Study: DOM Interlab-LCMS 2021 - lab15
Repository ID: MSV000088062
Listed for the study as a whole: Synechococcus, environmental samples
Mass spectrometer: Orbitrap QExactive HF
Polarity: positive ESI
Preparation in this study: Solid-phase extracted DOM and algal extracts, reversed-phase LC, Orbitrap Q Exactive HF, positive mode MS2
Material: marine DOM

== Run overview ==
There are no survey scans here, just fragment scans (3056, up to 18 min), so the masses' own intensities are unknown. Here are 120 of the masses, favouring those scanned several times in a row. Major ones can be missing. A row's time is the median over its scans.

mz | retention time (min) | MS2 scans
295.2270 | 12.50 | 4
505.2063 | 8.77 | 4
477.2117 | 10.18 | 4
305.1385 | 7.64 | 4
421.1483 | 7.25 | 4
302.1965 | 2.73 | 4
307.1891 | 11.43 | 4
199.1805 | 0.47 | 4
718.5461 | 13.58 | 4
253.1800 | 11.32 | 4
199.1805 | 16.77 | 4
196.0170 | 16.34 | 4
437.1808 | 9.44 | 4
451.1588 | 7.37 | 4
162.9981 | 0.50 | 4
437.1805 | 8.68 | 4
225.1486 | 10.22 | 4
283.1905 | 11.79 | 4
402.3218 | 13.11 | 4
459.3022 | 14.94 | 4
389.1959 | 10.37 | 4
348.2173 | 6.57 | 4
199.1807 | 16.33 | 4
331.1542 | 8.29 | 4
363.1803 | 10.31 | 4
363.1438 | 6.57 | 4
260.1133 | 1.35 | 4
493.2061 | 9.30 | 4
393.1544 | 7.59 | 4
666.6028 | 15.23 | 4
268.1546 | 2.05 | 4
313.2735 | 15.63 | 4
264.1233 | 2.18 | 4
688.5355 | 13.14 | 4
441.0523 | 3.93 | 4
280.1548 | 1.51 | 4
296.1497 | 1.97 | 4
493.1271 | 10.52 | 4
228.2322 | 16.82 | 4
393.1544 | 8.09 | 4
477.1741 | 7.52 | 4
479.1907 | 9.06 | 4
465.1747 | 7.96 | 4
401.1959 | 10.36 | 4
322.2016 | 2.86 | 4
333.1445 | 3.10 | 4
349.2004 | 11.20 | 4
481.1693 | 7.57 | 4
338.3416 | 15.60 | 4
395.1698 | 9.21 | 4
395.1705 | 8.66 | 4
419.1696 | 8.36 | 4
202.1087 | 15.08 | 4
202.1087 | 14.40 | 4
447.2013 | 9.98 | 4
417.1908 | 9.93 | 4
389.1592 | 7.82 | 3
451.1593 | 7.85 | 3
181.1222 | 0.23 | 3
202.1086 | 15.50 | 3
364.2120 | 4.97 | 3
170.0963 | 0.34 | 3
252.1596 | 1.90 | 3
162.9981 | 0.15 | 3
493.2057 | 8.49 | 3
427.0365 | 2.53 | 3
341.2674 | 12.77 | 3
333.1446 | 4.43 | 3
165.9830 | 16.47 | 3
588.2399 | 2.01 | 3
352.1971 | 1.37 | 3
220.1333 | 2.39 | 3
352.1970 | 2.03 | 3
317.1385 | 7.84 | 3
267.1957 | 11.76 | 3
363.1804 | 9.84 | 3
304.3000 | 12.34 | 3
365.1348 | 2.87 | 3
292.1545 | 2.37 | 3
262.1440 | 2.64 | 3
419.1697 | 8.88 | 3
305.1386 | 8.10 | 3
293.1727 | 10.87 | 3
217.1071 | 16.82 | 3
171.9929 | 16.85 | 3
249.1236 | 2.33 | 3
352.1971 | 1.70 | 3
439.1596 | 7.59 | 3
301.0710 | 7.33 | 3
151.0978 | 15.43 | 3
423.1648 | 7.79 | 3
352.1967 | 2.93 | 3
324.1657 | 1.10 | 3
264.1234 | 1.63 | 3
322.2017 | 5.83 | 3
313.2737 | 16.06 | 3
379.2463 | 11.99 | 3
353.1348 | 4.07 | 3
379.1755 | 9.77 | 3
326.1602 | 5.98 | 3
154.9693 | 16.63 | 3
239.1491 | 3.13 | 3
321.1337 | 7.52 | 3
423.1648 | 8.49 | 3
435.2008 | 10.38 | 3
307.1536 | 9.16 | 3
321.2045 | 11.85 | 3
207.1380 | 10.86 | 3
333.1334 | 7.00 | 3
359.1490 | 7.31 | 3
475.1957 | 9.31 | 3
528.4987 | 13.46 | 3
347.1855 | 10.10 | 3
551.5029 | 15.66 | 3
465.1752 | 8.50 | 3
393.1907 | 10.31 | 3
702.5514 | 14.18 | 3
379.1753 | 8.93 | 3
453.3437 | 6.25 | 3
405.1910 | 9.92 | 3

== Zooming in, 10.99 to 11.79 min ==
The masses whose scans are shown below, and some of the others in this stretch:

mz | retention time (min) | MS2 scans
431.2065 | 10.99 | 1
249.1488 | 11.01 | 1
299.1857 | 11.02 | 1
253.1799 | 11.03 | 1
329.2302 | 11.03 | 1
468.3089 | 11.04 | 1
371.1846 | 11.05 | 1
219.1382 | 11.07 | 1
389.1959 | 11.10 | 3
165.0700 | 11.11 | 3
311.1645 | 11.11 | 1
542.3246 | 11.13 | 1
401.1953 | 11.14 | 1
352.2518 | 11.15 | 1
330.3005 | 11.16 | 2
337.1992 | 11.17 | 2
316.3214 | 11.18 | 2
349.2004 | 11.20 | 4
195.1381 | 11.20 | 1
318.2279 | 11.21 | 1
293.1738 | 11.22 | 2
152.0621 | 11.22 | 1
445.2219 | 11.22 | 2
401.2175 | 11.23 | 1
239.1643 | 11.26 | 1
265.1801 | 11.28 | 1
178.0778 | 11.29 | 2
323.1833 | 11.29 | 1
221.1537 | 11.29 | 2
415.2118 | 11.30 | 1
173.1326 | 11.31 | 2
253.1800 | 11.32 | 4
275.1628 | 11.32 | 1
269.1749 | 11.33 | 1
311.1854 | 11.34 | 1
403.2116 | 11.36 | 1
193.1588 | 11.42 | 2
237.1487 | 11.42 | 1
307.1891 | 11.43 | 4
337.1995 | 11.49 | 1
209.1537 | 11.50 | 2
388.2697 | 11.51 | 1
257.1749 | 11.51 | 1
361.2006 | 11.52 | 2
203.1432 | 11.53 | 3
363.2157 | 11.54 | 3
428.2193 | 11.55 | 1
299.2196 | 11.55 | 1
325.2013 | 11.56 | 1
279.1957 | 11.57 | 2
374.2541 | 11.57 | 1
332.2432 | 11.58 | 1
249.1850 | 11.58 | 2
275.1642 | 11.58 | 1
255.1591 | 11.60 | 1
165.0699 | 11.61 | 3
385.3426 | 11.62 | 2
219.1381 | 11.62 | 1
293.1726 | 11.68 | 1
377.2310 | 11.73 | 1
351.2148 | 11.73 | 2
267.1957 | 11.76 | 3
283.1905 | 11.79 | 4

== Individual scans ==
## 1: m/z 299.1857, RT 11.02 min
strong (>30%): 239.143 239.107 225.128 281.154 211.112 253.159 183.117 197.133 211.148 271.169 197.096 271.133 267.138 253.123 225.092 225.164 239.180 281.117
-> Likely calcium adduct ion: CaC11H30N3O2Na+. Confidence 0.51.

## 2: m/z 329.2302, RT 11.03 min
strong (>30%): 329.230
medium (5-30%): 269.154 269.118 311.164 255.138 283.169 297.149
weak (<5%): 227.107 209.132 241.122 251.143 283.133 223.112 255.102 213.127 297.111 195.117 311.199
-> No confident formula. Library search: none.

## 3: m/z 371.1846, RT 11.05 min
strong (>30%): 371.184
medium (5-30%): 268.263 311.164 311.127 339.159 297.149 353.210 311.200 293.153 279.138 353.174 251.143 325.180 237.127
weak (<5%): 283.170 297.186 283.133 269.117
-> Neutral losses: H2O to 353.174, CH4O to 339.159, CH2O2 to 325.180, C2H4O2 to 311.164. No confident formula. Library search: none.

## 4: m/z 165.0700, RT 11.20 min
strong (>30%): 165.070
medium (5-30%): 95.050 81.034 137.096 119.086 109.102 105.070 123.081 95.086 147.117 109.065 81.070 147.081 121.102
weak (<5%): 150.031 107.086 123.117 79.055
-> No confident formula. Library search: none.

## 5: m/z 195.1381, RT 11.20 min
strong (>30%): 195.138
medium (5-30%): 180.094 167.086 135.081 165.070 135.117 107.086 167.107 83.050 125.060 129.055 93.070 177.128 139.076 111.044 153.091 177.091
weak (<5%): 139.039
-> Ion formula C12H19O2+; adduct and structure open. Confidence 1.00.
Peak formulas, by exact mass: 195.138: C12H19O2+ precursor; 177.128: C12H17O+; 167.107: C10H15O2+; 153.091: C9H13O2+; 139.076: C8H11O2+; 135.117: C10H15+; 135.081: C9H11O+; 125.060: C7H9O2+; 111.044: C6H7O2+; 107.086: C8H11+; 93.070: C7H9+; 83.050: C5H7O+

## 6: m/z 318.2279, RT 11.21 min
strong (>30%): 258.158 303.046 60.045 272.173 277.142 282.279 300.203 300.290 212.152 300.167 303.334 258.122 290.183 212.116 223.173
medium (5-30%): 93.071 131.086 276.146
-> Ion formula probably C16H32NO5+. This spectrum alone may not be enough to confirm it.

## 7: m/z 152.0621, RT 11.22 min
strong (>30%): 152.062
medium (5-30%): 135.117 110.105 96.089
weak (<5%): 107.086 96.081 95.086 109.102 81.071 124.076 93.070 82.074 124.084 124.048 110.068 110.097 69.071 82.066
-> No confident formula. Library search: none.

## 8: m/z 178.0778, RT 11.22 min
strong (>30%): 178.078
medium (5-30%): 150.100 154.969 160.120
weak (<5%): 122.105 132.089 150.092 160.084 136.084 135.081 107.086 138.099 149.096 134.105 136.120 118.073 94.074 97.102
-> No confident formula. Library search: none.

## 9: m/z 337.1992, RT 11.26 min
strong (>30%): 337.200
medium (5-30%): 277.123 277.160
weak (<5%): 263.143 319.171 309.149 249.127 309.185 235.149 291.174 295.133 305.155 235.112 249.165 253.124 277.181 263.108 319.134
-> Likely calcium adduct ion: CaC17H33N2S+. Confidence 0.60.

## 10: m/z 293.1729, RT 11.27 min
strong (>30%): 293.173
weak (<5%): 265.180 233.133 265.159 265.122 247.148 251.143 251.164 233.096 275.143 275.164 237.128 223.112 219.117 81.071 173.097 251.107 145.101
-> Ion formula probably C15H26NaO4+. This spectrum alone may not be enough to confirm it.

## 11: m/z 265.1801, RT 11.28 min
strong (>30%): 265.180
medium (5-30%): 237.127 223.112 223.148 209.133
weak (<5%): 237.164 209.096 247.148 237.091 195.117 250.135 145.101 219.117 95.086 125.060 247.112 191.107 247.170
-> Ion formula probably C16H25O3+. This spectrum alone may not be enough to confirm it.

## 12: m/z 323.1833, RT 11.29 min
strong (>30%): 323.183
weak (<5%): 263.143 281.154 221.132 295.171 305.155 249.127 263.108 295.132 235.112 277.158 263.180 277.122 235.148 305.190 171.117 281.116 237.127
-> Likely calcium adduct ion: CaC16H31N2S+. Confidence 0.54.

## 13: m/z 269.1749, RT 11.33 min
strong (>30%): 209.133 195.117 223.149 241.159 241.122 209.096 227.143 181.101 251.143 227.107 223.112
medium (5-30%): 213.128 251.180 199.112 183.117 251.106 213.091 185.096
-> Ion formula probably C15H25O4+. This spectrum alone may not be enough to confirm it.

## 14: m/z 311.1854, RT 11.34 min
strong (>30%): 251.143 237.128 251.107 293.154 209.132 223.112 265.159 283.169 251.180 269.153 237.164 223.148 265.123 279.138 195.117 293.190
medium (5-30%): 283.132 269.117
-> Ion formula probably C17H27O5+. Another ion of the same compound would help confirm this.

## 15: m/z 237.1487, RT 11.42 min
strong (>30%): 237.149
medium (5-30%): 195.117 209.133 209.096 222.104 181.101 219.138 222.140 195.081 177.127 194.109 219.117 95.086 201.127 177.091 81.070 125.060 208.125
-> Ion C14H21O3+, likely [M+H]+ of C14H20O3; structure open.

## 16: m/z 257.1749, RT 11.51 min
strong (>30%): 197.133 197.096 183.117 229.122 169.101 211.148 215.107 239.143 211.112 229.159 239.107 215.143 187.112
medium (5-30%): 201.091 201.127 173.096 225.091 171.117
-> Ion formula probably C14H25O4+. This spectrum alone may not be enough to confirm it.

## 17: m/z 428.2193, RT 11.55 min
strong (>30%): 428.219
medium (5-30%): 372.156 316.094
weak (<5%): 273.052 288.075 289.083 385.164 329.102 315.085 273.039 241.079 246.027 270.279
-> Tentative formulas, best first: C23H30N3O5+ 0.12. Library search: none.

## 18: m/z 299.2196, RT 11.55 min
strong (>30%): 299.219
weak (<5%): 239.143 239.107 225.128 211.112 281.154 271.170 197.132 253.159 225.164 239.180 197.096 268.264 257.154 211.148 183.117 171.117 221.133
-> No confident formula. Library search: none.

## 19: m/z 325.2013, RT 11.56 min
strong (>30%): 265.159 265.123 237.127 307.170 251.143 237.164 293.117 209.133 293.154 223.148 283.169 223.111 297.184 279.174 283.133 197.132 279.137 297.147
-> Likely calcium adduct ion: CaC13H32N3O2Na+. Confidence 0.64.

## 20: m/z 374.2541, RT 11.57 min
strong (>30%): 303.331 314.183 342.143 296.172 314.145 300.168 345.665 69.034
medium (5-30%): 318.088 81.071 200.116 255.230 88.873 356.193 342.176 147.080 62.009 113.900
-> Low-mass fragments fit 81.071 C6H9+, 69.034 C4H5O+. No confident formula. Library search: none.

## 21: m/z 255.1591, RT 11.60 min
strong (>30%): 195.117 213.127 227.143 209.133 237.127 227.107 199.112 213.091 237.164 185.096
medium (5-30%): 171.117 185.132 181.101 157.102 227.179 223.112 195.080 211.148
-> Ion formula probably C14H23O4+. Another ion of the same compound would help confirm this.

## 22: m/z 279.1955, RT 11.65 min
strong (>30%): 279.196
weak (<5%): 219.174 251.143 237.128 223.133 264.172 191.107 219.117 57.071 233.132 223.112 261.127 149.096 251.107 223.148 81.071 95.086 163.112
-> Ion formula probably C17H27O3+. This scan alone may not settle the call. Confidence 0.88.
Peak formulas, by exact mass: 279.196: C17H27O3+ precursor; 264.172: C16H24O3+•; 223.133: C13H19O3+; 219.174: C15H23O+; 191.107: C12H15O2+; 163.112: C11H15O+; 149.096: C10H13O+; 95.086: C7H11+; 81.071: C6H9+; 57.071: C4H9+

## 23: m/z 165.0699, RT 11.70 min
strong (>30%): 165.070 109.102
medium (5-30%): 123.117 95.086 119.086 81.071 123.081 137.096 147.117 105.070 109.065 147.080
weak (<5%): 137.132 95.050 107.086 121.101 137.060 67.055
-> Ion formula probably C13H9+. May be an in-source fragment.

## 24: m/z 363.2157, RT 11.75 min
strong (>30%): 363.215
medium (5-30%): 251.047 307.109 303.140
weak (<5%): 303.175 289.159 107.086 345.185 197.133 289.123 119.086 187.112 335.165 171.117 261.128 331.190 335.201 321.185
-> Neutral losses: CH4O to 331.190. Low-mass fragments fit 171.117 C13H15+, 119.086 C9H11+, 107.086 C8H11+. No confident formula. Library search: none.

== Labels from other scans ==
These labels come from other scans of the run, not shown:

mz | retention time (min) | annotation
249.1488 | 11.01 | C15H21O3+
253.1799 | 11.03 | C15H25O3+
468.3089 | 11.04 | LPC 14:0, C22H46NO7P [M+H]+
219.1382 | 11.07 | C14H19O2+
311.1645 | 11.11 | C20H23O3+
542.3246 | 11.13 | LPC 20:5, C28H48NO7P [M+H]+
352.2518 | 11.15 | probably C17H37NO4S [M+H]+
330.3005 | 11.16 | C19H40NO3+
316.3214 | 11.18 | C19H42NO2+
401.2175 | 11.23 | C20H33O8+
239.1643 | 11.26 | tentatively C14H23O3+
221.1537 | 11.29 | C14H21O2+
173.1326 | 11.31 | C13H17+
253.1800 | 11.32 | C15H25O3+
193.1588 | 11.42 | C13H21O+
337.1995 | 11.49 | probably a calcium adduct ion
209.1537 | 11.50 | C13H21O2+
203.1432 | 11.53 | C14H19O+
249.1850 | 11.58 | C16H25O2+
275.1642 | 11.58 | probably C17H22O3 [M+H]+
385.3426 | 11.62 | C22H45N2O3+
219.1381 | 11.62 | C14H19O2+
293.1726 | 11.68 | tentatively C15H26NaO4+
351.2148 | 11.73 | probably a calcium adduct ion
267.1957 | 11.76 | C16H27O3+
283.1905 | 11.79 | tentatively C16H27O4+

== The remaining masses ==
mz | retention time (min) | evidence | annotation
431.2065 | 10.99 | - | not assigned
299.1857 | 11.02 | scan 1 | probably a calcium adduct ion
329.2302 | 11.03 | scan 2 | not assigned
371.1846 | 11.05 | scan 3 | not assigned
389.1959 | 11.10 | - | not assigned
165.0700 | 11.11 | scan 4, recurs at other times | not assigned (perhaps background, or a peak's tail)
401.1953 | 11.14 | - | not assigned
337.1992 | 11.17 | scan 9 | probably a calcium adduct ion
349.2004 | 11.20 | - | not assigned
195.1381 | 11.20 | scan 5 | C12H19O2+
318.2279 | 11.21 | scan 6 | tentatively C16H32NO5+
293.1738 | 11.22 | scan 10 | tentatively C15H26NaO4+
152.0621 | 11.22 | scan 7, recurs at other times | not assigned (perhaps background, or a peak's tail)
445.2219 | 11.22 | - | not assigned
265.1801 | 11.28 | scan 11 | tentatively C16H25O3+
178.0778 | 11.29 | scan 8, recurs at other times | not assigned (perhaps background, or a peak's tail)
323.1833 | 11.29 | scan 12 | probably a calcium adduct ion
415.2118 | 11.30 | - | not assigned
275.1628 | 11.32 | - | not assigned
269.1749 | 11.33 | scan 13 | tentatively C15H25O4+
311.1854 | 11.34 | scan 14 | tentatively C17H27O5+
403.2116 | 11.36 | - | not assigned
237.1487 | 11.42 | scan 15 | probably C14H20O3 [M+H]+
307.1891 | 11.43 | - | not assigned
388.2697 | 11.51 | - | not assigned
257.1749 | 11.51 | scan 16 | tentatively C14H25O4+
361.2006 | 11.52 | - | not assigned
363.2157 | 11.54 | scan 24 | not assigned
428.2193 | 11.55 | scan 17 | not assigned
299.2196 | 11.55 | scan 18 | not assigned
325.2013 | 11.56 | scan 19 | probably a calcium adduct ion
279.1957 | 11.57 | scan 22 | tentatively C17H27O3+
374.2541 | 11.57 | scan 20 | not assigned
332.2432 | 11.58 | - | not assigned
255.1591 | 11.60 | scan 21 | tentatively C14H23O4+
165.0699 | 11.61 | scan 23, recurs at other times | tentatively C13H9+ (perhaps background, or a peak's tail)
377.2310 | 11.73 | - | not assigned